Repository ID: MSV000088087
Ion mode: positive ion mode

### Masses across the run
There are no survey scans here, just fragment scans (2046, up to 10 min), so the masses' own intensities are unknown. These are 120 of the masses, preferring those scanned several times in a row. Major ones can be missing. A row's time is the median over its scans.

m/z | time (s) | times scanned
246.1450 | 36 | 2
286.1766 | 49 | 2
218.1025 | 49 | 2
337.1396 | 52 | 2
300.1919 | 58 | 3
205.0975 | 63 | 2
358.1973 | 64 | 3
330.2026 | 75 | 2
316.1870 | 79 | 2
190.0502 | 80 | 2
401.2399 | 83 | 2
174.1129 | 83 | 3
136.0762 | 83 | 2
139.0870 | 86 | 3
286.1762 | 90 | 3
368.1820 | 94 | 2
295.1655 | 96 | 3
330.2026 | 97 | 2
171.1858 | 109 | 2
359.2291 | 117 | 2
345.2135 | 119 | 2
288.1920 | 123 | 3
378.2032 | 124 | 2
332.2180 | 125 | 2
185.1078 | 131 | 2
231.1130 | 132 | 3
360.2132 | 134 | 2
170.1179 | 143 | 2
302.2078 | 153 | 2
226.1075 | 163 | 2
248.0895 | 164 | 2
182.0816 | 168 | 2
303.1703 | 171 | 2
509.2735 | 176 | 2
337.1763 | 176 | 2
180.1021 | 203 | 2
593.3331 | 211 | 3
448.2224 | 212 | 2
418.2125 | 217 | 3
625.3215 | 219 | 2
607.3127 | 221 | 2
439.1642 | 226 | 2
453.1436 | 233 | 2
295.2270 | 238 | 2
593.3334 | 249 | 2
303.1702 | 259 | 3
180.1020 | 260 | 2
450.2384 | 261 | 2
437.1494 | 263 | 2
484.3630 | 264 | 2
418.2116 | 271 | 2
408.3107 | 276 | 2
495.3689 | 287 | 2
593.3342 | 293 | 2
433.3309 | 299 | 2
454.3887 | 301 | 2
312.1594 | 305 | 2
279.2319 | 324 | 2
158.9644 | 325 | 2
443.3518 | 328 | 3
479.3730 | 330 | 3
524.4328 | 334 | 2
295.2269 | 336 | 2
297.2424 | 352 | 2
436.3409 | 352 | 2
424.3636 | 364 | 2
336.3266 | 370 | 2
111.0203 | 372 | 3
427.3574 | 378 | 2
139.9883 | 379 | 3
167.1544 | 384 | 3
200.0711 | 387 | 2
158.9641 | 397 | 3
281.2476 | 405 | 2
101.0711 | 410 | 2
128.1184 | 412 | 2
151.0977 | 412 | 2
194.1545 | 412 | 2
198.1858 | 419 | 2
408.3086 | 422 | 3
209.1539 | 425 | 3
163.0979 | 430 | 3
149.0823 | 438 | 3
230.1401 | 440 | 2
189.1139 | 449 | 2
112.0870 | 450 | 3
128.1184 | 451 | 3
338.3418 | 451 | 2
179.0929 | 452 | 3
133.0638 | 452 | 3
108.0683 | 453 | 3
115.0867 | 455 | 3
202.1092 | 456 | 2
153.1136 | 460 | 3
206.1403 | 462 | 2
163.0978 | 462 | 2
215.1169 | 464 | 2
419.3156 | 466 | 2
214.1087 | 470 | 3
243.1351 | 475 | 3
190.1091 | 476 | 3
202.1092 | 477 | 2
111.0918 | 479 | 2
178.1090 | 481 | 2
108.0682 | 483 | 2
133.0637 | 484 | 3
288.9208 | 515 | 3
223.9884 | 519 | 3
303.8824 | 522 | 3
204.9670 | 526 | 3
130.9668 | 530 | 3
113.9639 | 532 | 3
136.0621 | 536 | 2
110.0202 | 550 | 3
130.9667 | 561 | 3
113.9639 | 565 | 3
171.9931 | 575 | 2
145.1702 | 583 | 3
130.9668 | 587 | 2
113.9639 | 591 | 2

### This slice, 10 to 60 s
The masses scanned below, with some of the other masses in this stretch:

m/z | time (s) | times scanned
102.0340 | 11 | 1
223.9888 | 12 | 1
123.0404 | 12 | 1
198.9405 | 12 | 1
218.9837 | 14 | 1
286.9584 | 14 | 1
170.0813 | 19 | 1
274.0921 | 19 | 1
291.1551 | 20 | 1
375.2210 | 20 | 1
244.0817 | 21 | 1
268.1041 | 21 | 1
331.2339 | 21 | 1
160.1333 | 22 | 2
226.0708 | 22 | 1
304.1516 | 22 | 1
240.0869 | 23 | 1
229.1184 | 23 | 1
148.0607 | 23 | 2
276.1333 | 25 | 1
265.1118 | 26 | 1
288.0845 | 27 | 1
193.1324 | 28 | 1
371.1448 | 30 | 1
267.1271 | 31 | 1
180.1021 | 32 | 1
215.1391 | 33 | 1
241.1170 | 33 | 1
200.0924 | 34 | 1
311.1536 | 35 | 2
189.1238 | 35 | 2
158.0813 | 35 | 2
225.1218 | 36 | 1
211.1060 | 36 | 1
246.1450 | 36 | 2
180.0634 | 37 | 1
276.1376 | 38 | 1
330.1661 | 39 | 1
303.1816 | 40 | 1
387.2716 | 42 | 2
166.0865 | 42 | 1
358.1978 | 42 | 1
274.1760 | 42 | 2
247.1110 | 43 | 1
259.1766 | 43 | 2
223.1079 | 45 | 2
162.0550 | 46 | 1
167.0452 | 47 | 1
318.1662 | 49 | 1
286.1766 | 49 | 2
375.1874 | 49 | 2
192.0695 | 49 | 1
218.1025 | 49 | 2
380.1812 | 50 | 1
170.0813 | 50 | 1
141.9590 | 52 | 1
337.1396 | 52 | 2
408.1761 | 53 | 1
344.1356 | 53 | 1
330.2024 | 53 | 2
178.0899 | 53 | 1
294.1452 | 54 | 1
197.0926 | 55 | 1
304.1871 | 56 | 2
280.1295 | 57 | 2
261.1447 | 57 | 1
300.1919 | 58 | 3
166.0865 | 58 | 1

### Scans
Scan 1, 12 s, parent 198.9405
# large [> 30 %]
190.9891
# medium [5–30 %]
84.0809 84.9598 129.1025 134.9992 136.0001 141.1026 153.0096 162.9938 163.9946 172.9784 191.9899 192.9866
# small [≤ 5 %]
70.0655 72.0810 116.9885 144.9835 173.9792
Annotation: No formula scored well. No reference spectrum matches.

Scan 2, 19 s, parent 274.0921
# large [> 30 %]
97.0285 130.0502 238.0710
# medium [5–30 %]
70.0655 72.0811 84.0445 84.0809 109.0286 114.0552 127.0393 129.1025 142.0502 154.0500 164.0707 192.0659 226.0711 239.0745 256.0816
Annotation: Ion formula C11H16NO7+; adduct and structure open.
Candidates for C11H17NO8 [M+H-H2O]+, with the chance of each: N-Fructosyl pyroglutamate, O=C(O)C1CCC(=O)N1CC1(O)OC(CO)C(O)C1O, p=0.12; O=C(O)C1CCC(=O)N1CC1(O)OCC(O)C(O)C1O, p=0.07; O=C(CN1C(=O)CCC1C(=O)O)C(O)C(O)C(O)CO, p=0.04; other, p=0.77
Fragment ions: 70.0655 = C4H8N+; 72.0811 = C4H10N+; 84.0445 = C4H6NO+; 84.0809 = C5H10N+; 97.0285 = C5H5O2+; 109.0286 = C6H5O2+; 114.0552 = C5H8NO2+; 127.0393 = C6H7O3+; 130.0502 = C5H8NO3+; 142.0502 = C6H8NO3+; 154.0500 = C7H8NO3+; 164.0707 = C9H10NO2+; 192.0659 = C10H10NO3+; 226.0711 = C10H12NO5+ (loss of CH4O2); 238.0710 = C11H12NO5+ (loss of 2 H2O); 256.0816 = C11H14NO6+ (loss of H2O)

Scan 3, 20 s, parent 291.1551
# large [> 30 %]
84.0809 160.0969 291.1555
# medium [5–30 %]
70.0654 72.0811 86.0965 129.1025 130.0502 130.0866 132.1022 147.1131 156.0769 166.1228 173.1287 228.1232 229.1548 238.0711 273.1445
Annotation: Ion C12H23N2O6+, likely [M+H]+ of C12H22N2O6; structure open.
Candidates for C12H22N2O6 [M+H]+, with the chance of each: CC(O)(CC(=O)O)CC(=O)NC(CCCCN)C(=O)O, p=0.17; CC(O)(CC(=O)O)CC(=O)NCCCCC(N)C(=O)O (in silico), p=0.06; other, p=0.77
Fragment ions: 70.0654 = C4H8N+; 72.0811 = C4H10N+; 84.0809 = C5H10N+; 86.0965 = C5H12N+; 129.1025 = C6H13N2O+; 130.0502 = C5H8NO3+; 130.0866 = C6H12NO2+; 132.1022 = C6H14NO2+; 147.1131 = C6H15N2O2+; 160.0969 = C7H14NO3+; 166.1228 = C10H16NO+; 173.1287 = C8H17N2O2+; 228.1232 = C11H18NO4+ (loss of CH5NO2); 229.1548 = C11H21N2O3+ (loss of CH2O3); 273.1445 = C12H21N2O5+ (loss of H2O); 291.1555 = C12H23N2O6+ (precursor)

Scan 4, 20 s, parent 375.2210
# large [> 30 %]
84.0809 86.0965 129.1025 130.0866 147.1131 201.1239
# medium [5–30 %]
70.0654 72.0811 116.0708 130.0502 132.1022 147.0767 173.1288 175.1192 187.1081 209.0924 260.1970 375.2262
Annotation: By mass alone: 173.1288 C8H17N2O2+, 147.1131 C6H15N2O2+, 147.0767 C5H11N2O3+, 132.1022 C6H14NO2+, 130.0866 C6H12NO2+, 130.0502 C5H8NO3+, 129.1025 C6H13N2O+, 116.0708 C5H10NO2+, 86.0965 C5H12N+, 84.0809 C5H10N+, 72.0811 C4H10N+, 70.0654 C4H8N+. No formula scored well. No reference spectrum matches.

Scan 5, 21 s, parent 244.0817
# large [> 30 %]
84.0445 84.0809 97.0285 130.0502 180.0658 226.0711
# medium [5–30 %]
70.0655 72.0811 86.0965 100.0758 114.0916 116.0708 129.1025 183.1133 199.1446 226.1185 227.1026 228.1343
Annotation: Ion C10H14NO6+, likely [M+H]+ of C10H13NO6; structure open.
Candidates for C10H13NO6 [M+H]+, with the chance of each: CC(=O)C=CC(=O)NC(CCC(=O)O)C(=O)O (in silico), p=0.14; CC(C=O)=CC(=O)NC(CCC(=O)O)C(=O)O (in silico), p=0.03; other, p=0.83
Fragment ions: 70.0655 = C4H8N+; 72.0811 = C4H10N+; 84.0445 = C4H6NO+; 84.0809 = C5H10N+; 97.0285 = C5H5O2+; 100.0758 = C5H10NO+; 114.0916 = C6H12NO+; 116.0708 = C5H10NO2+; 130.0502 = C5H8NO3+; 180.0658 = C9H10NO3+ (loss of CH2O2 + H2O); 226.0711 = C10H12NO5+ (loss of H2O)

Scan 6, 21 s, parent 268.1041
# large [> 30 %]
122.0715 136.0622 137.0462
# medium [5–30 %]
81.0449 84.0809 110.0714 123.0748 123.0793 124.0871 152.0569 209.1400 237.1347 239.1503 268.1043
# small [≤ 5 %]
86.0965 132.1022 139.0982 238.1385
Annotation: Ion C10H14N5O4+, likely [M+H]+ of C10H13N5O4; structure open.
Fragment ions: 81.0449 = C4H5N2+; 84.0809 = C5H10N+; 110.0714 = C5H8N3+; 122.0715 = C6H8N3+; 124.0871 = C6H10N3+; 136.0622 = C5H6N5+; 137.0462 = C5H5N4O+; 139.0982 = C6H11N4+; 152.0569 = C5H6N5O+; 268.1043 = C10H14N5O4+ (precursor)

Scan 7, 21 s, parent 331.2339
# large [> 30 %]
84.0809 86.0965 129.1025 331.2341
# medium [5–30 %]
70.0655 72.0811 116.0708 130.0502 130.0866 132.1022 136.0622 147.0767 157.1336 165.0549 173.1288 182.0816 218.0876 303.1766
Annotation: Ion C15H31N4O4+, likely [M+H]+ of C15H30N4O4; structure open.
Candidates for C15H30N4O4 [M+H]+, with the chance of each: Lys-Ala-Ile, CCC(C)C(NC(=O)C(C)NC(=O)C(N)CCCCN)C(=O)O, p=0.19; Lys-Ala-Leu, CC(C)CC(NC(=O)C(C)NC(=O)C(N)CCCCN)C(=O)O, p=0.04; other, p=0.77
Fragment ions: 70.0655 = C4H8N+; 72.0811 = C4H10N+; 84.0809 = C5H10N+; 86.0965 = C5H12N+; 116.0708 = C5H10NO2+; 129.1025 = C6H13N2O+; 130.0502 = C5H8NO3+; 130.0866 = C6H12NO2+; 132.1022 = C6H14NO2+; 147.0767 = C5H11N2O3+; 157.1336 = C8H17N2O+; 165.0549 = C9H9O3+; 173.1288 = C8H17N2O2+; 182.0816 = C9H12NO3+; 331.2341 = C15H31N4O4+ (precursor)

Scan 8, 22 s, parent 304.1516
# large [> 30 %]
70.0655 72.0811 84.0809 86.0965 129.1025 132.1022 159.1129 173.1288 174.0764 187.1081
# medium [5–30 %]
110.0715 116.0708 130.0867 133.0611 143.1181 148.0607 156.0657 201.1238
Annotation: Ion C12H22N3O6+, likely [M+H]+ of C12H21N3O6; structure open.
Fragment ions: 70.0655 = C4H8N+; 72.0811 = C4H10N+; 84.0809 = C5H10N+; 86.0965 = C5H12N+; 110.0715 = C5H8N3+; 116.0708 = C5H10NO2+; 129.1025 = C6H13N2O+; 130.0867 = C6H12NO2+; 132.1022 = C6H14NO2+; 133.0611 = C4H9N2O3+; 143.1181 = C7H15N2O+; 148.0607 = C5H10NO4+; 156.0657 = C7H10NO3+; 159.1129 = C7H15N2O2+; 173.1288 = C8H17N2O2+; 174.0764 = C7H12NO4+; 187.1081 = C8H15N2O3+; 201.1238 = C9H17N2O3+

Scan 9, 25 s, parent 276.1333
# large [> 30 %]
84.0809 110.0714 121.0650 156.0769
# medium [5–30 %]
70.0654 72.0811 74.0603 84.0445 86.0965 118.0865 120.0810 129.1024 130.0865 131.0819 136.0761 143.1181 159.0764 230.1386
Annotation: By mass alone: 159.0764 C6H11N2O3+, 156.0769 C6H10N3O2+, 143.1181 C7H15N2O+, 136.0761 C8H10NO+, 131.0819 C5H11N2O2+, 130.0865 C6H12NO2+, 129.1024 C6H13N2O+, 121.0650 C8H9O+, 120.0810 C8H10N+, 118.0865 C5H12NO2+, 110.0714 C5H8N3+, 86.0965 C5H12N+, 84.0809 C5H10N+, 84.0445 C4H6NO+, 74.0603 C3H8NO+, 72.0811 C4H10N+, 70.0654 C4H8N+. No formula scored well. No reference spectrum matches.

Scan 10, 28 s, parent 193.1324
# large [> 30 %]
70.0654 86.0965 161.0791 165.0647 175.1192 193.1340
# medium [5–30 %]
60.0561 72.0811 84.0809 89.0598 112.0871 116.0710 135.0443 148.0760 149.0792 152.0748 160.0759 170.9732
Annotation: Neutral losses: C2H7N to 148.0760. By mass alone: 86.0965 C5H12N+, 84.0809 C5H10N+, 72.0811 C4H10N+, 70.0654 C4H8N+. No formula scored well. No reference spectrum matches.

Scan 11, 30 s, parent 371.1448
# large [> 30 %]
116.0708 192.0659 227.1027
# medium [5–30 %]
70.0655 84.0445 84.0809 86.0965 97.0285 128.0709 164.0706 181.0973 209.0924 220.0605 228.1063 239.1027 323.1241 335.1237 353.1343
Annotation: Ion formula C16H23N2O8+; adduct and structure open. Class: Carboxylic acids and derivatives.
Fragment ions: 70.0655 = C4H8N+; 84.0445 = C4H6NO+; 84.0809 = C5H10N+; 86.0965 = C5H12N+; 97.0285 = C5H5O2+; 116.0708 = C5H10NO2+; 128.0709 = C6H10NO2+; 164.0706 = C9H10NO2+; 181.0973 = C9H13N2O2+; 192.0659 = C10H10NO3+; 209.0924 = C10H13N2O3+; 220.0605 = C11H10NO4+; 227.1027 = C10H15N2O4+; 239.1027 = C11H15N2O4+; 323.1241 = C15H19N2O6+ (loss of CH4O2); 335.1237 = C16H19N2O6+ (loss of 2 H2O); 353.1343 = C16H21N2O7+ (loss of H2O)

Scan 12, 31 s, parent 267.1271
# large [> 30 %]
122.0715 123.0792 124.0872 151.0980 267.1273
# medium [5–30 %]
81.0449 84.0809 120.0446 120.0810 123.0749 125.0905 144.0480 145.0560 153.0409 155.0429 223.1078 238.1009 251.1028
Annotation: Ion formula probably C12H19N4OS+.
Fragment ions: 81.0449 = C4H5N2+; 84.0809 = C5H10N+; 120.0446 = C7H6NO+; 120.0810 = C8H10N+; 122.0715 = C6H8N3+; 123.0792 = C6H9N3+•; 124.0872 = C6H10N3+; 144.0480 = C6H10NOS+; 151.0980 = C7H11N4+; 238.1009 = C11H16N3OS+ (loss of CH3N); 267.1273 = C12H19N4OS+ (precursor)

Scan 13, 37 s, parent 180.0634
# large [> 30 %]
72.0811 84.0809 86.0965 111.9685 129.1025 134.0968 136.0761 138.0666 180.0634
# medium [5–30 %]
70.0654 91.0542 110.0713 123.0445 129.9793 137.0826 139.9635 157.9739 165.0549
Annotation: Ion formula C7H11NNaO3+; adduct and structure open. Another ion of the same compound would help confirm this.

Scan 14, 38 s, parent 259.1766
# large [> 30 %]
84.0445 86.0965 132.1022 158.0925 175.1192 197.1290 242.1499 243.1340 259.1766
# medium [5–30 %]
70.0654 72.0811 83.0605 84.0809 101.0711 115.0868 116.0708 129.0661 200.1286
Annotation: Ion C11H23N4O3+, likely [M+H]+ of C11H22N4O3; structure open.
Fragment ions: 70.0654 = C4H8N+; 72.0811 = C4H10N+; 83.0605 = C4H7N2+; 84.0445 = C4H6NO+; 84.0809 = C5H10N+; 86.0965 = C5H12N+; 101.0711 = C4H9N2O+; 115.0868 = C5H11N2O+; 116.0708 = C5H10NO2+; 129.0661 = C5H9N2O2+; 132.1022 = C6H14NO2+; 158.0925 = C6H12N3O2+; 175.1192 = C6H15N4O2+ (loss of C5H8O); 197.1290 = C10H17N2O2+ (loss of CH6N2O); 200.1286 = C10H18NO3+ (loss of CH5N3); 242.1499 = C11H20N3O3+ (loss of NH3); 259.1766 = C11H23N4O3+ (precursor)

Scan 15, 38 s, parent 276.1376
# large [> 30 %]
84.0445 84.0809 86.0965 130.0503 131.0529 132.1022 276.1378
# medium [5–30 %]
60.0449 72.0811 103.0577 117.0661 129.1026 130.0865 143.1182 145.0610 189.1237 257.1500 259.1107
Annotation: Ion formula probably C11H22N3O3S+.
Fragment ions: 60.0449 = C2H6NO+; 72.0811 = C4H10N+; 84.0445 = C4H6NO+; 84.0809 = C5H10N+; 86.0965 = C5H12N+; 103.0577 = C5H11S+; 117.0661 = C4H9N2O2+; 129.1026 = C6H13N2O+; 130.0503 = C5H8NO3+; 130.0865 = C6H12NO2+; 131.0529 = C6H11OS+; 132.1022 = C6H14NO2+; 143.1182 = C7H15N2O+; 145.0610 = C5H9N2O3+; 189.1237 = C8H17N2O3+ (loss of C3H5NS); 259.1107 = C11H19N2O3S+ (loss of NH3); 276.1378 = C11H22N3O3S+ (precursor)

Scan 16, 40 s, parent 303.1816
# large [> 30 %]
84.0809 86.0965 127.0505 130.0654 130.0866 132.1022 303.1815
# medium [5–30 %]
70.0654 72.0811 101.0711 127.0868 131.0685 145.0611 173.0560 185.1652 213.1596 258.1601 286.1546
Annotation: Ion formula probably C16H23N4O2+.
Fragment ions: 70.0654 = C4H8N+; 72.0811 = C4H10N+; 84.0809 = C5H10N+; 86.0965 = C5H12N+; 101.0711 = C4H9N2O+; 127.0505 = C5H7N2O2+; 127.0868 = C6H11N2O+; 130.0654 = C9H8N+; 130.0866 = C6H12NO2+; 132.1022 = C6H14NO2+; 258.1601 = C15H20N3O+ (loss of CH3NO); 286.1546 = C16H20N3O2+ (loss of NH3); 303.1815 = C16H23N4O2+ (precursor)

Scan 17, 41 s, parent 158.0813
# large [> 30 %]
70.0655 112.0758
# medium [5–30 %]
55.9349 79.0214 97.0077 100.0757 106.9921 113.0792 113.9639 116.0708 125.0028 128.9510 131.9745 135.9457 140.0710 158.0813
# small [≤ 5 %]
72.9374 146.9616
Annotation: Likely N-acetylproline, CC(=O)N1CCCC1C(=O)O (C7H11NO3, [M+H]+).
Candidates for C7H11NO3 [M+H]+, with the chance of each: N-acetylproline, CC(=O)N1CCCC1C(=O)O, p=0.72; other, p=0.28
Fragment ions: 70.0655 = C4H8N+ pyrrolinium (proline/pyrrolidine immonium); 100.0757 = C5H10NO+ (loss of C2H2O2); 112.0758 = C6H10NO+ (loss of CH2O2); 116.0708 = C5H10NO2+ (loss of C2H2O); 140.0710 = C7H10NO2+ (loss of H2O); 158.0813 = C7H12NO3+ (precursor)

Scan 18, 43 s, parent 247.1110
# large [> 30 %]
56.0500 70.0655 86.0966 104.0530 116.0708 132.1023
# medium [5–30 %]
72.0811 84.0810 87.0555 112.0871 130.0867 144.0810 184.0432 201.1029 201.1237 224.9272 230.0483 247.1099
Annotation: Ion formula C10H19N2O3S+; adduct and structure open.
Fragment ions: 56.0500 = C3H6N+; 70.0655 = C4H8N+; 72.0811 = C4H10N+; 84.0810 = C5H10N+; 86.0966 = C5H12N+; 87.0555 = C3H7N2O+; 104.0530 = C4H10NS+; 116.0708 = C5H10NO2+; 130.0867 = C6H12NO2+; 132.1023 = C6H14NO2+; 144.0810 = C10H10N+; 184.0432 = C8H10NO2S+; 201.1237 = C9H17N2O3+ (loss of CH2S); 247.1099 = C10H19N2O3S+ (precursor)

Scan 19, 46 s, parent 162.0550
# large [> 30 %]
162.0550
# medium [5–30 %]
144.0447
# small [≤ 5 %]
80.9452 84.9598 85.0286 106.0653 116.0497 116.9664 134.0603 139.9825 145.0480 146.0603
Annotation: Ion formula C9H8NO2+; adduct and structure open. Possibly formed in the source.
Fragment ions: 85.0286 = C4H5O2+ (loss of C5H3N); 116.0497 = C8H6N+ (loss of CH2O2); 134.0603 = C8H8NO+ (loss of CO); 144.0447 = C9H6NO+ (loss of H2O); 162.0550 = C9H8NO2+ (precursor)

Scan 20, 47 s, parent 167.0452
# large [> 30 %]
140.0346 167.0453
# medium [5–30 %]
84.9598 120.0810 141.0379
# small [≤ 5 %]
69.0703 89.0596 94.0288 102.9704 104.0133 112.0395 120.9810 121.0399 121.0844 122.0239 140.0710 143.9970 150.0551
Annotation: Ion C7H7N2O3+, likely [M+H]+ of C7H6N2O3; structure open.
Candidates for C7H6N2O3 [M+H]+, with the chance of each: 6-carbamoylpyridine-2-carboxylic acid, NC(=O)c1cccc(C(=O)O)n1, p=0.12; 2-carbamoylpyridine-4-carboxylic acid, NC(=O)c1cc(C(=O)O)ccn1, p=0.08; other, p=0.80
Fragment ions: 140.0346 = C6H6NO3+ (loss of HCN); 167.0453 = C7H7N2O3+ (precursor)

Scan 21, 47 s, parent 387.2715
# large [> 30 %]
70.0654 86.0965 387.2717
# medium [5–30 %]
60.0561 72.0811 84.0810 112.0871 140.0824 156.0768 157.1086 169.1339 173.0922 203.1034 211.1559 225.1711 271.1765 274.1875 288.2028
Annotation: Ion C17H35N6O4+, likely [M+H]+ of C17H34N6O4; structure open.
Fragment ions: 70.0654 = C4H8N+; 72.0811 = C4H10N+; 84.0810 = C5H10N+; 86.0965 = C5H12N+; 112.0871 = C5H10N3+; 140.0824 = C6H10N3O+; 156.0768 = C6H10N3O2+; 157.1086 = C6H13N4O+; 169.1339 = C9H17N2O+; 173.0922 = C7H13N2O3+; 211.1559 = C10H19N4O+; 225.1711 = C11H21N4O+; 271.1765 = C12H23N4O3+; 274.1875 = C11H24N5O3+; 288.2028 = C12H26N5O3+ (loss of C5H9NO); 387.2717 = C17H35N6O4+ (precursor)

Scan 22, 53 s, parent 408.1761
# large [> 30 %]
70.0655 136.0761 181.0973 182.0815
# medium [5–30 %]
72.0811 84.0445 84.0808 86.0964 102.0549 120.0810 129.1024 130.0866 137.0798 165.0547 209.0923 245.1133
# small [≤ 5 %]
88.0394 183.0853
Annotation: Tentatively Glu-Pro-Tyr, NC(CCC(=O)O)C(=O)N1CCCC1C(=O)NC(Cc1ccc(O)cc1)C(=O)O or a related isomer (C19H25N3O7, [M+H]+).
Fragment ions: 70.0655 = C4H8N+; 72.0811 = C4H10N+; 84.0445 = C4H6NO+; 84.0808 = C5H10N+; 86.0964 = C5H12N+; 88.0394 = C3H6NO2+; 102.0549 = C4H8NO2+; 120.0810 = C8H10N+; 129.1024 = C6H13N2O+; 130.0866 = C6H12NO2+; 136.0761 = C8H10NO+; 165.0547 = C9H9O3+; 181.0973 = C9H13N2O2+; 182.0815 = C9H12NO3+; 209.0923 = C10H13N2O3+; 245.1133 = C10H17N2O5+

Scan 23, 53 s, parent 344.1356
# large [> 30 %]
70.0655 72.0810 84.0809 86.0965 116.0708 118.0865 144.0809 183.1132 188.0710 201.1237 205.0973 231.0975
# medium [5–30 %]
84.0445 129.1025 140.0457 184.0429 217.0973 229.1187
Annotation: By mass alone: 144.0809 C10H10N+, 140.0457 C5H6N3O2+, 129.1025 C6H13N2O+, 118.0865 C5H12NO2+, 116.0708 C5H10NO2+, 86.0965 C5H12N+, 84.0809 C5H10N+, 84.0445 C4H6NO+, 72.0810 C4H10N+, 70.0655 C4H8N+. Formula candidates: C16H18N5O4+ 0.31. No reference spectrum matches.

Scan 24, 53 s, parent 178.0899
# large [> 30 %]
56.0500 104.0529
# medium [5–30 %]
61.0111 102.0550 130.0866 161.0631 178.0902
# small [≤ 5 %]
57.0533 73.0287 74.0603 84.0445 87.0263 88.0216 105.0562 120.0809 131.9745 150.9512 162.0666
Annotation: C7H15NO2S, seen as [M+H]+. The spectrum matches Methionine ethyl ester, C(C)OC(=O)C(N)CCSC (MSI level 2). No standard was run, so an isomer is possible.
Fragment ions: 56.0500 = C3H6N+; 61.0111 = C2H5S+; 87.0263 = C4H7S+ (loss of C3H9NO2); 102.0550 = C4H8NO2+ (piece *C(N)C(=O)OCC); 104.0529 = C4H10NS+ (piece *C(N)CCSC); 130.0866 = C6H12NO2+ (loss of CH4S); 161.0631 = C7H13O2S+ (loss of NH3); 178.0902 = C7H16NO2S+ (precursor)

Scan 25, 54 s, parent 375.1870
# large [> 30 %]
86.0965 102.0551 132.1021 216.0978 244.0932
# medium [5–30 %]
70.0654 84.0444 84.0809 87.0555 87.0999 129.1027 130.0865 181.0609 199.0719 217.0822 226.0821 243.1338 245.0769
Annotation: Ion C15H27N4O7+, likely [M+H]+ of C15H26N4O7; structure open.
Candidates for C15H26N4O7 [M+H]+, with the chance of each: Asn-Glu-Ile, CCC(C)C(NC(=O)C(CCC(=O)O)NC(=O)C(N)CC(N)=O)C(=O)O, p=0.09; Asn-Glu-Leu, CC(C)CC(NC(=O)C(CCC(=O)O)NC(=O)C(N)CC(N)=O)C(=O)O, p=0.06; other, p=0.85
Fragment ions: 70.0654 = C4H8N+; 84.0444 = C4H6NO+; 84.0809 = C5H10N+; 86.0965 = C5H12N+; 87.0555 = C3H7N2O+; 102.0551 = C4H8NO2+; 129.1027 = C6H13N2O+; 130.0865 = C6H12NO2+; 132.1021 = C6H14NO2+; 181.0609 = C8H9N2O3+; 199.0719 = C8H11N2O4+; 216.0978 = C8H14N3O4+; 217.0822 = C8H13N2O5+; 226.0821 = C9H12N3O4+; 243.1338 = C11H19N2O4+; 244.0932 = C9H14N3O5+; 245.0769 = C9H13N2O6+

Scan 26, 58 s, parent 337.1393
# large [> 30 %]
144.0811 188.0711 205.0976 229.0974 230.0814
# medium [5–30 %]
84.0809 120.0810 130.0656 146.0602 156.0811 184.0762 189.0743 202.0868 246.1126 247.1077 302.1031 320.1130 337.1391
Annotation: Ion C16H21N2O6+, likely [M+H]+ of C16H20N2O6; structure open.
Candidates for C16H20N2O6 [M+H]+, with the chance of each: NC(Cc1cn(C2OC(CO)C(O)C2O)c2ccccc12)C(=O)O (in silico), p=0.05; NC(Cc1c(C2OCC(O)C(O)C2O)[nH]c2ccccc12)C(=O)O, p=0.04; NC(Cc1c(C2OC(CO)C(O)C2O)[nH]c2ccccc12)C(=O)O (in silico), p=0.03; NC(Cc1cn(C2OCC(O)C(O)C2O)c2ccccc12)C(=O)O, p=0.03; other, p=0.85
Fragment ions: 84.0809 = C5H10N+; 120.0810 = C8H10N+; 130.0656 = C9H8N+; 144.0811 = C10H10N+; 146.0602 = C9H8NO+; 156.0811 = C11H10N+; 184.0762 = C12H10NO+; 188.0711 = C11H10NO2+; 202.0868 = C12H12NO2+; 205.0976 = C11H13N2O2+; 229.0974 = C13H13N2O2+; 230.0814 = C13H12NO3+; 246.1126 = C14H16NO3+ (loss of C2H5NO3); 247.1077 = C13H15N2O3+ (loss of C3H6O3); 302.1031 = C16H16NO5+ (loss of H2O + NH3); 320.1130 = C16H18NO6+ (loss of NH3); 337.1391 = C16H21N2O6+ (precursor)

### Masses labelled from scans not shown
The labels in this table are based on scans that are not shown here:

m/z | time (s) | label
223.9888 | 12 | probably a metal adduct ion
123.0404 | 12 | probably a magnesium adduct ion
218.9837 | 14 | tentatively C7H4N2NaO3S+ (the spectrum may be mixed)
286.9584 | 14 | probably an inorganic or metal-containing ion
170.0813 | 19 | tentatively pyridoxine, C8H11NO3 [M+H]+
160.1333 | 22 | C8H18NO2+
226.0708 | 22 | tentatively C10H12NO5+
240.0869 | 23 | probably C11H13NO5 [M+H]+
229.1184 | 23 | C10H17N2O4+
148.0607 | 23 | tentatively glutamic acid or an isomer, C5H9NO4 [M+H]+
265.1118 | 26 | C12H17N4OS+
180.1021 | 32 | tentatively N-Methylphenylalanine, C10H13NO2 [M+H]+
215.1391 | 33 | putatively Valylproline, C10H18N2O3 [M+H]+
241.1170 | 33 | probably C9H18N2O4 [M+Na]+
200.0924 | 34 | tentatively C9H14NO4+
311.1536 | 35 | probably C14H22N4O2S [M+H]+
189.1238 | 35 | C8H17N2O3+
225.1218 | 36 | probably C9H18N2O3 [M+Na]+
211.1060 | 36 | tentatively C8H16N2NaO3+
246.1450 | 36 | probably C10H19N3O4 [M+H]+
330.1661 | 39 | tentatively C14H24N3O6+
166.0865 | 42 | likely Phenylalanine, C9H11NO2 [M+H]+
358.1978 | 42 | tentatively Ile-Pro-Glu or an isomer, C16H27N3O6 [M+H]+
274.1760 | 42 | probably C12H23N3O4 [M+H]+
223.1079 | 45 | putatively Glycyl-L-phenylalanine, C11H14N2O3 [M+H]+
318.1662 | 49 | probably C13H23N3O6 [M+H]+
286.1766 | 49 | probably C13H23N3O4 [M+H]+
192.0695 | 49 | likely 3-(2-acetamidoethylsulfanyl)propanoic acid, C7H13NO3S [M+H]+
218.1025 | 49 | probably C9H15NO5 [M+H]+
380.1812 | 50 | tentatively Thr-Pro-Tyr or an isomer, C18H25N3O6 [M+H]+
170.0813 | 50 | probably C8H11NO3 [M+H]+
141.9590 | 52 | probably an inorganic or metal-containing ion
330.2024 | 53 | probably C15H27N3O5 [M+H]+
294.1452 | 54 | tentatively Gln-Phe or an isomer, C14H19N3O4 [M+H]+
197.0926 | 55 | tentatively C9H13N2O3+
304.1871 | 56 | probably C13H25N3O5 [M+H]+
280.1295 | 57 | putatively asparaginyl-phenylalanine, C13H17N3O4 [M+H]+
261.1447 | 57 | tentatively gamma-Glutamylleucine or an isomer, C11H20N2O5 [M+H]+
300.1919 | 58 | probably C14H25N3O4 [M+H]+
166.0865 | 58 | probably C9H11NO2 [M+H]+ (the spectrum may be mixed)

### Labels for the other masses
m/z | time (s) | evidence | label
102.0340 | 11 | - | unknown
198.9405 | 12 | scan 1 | unknown
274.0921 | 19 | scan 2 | C11H16NO7+
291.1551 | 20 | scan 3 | probably C12H22N2O6 [M+H]+
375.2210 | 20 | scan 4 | unknown
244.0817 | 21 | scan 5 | probably C10H13NO6 [M+H]+
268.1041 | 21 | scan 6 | probably C10H13N5O4 [M+H]+
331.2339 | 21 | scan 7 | probably C15H30N4O4 [M+H]+
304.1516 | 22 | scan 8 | probably C12H21N3O6 [M+H]+
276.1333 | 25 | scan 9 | unknown
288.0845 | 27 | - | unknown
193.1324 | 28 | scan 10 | unknown
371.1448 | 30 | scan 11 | C16H23N2O8+
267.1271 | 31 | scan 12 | tentatively C12H19N4OS+
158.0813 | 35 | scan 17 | likely N-acetylproline, C7H11NO3 [M+H]+
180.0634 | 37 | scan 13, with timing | probably [M+Na]+ of the molecule that gives 158.0813 (likely N-acetylproline)
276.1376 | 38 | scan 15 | tentatively C11H22N3O3S+
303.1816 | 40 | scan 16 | tentatively C16H23N4O2+
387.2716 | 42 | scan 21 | probably C17H34N6O4 [M+H]+
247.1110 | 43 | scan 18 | C10H19N2O3S+
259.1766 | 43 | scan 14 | probably C11H22N4O3 [M+H]+
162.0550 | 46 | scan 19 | C9H8NO2+
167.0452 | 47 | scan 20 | probably C7H6N2O3 [M+H]+
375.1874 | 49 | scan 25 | probably C15H26N4O7 [M+H]+
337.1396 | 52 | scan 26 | probably C16H20N2O6 [M+H]+
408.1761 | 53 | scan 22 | tentatively Glu-Pro-Tyr or an isomer, C19H25N3O7 [M+H]+
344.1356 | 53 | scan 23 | unknown
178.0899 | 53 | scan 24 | putatively Methionine ethyl ester, C7H15NO2S [M+H]+

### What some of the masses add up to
- At 35 s, 2 masses probably come from one molecule, likely N-acetylproline (C7H11NO3): 158.0813 [M+H]+ and 180.0634 [M+Na]+.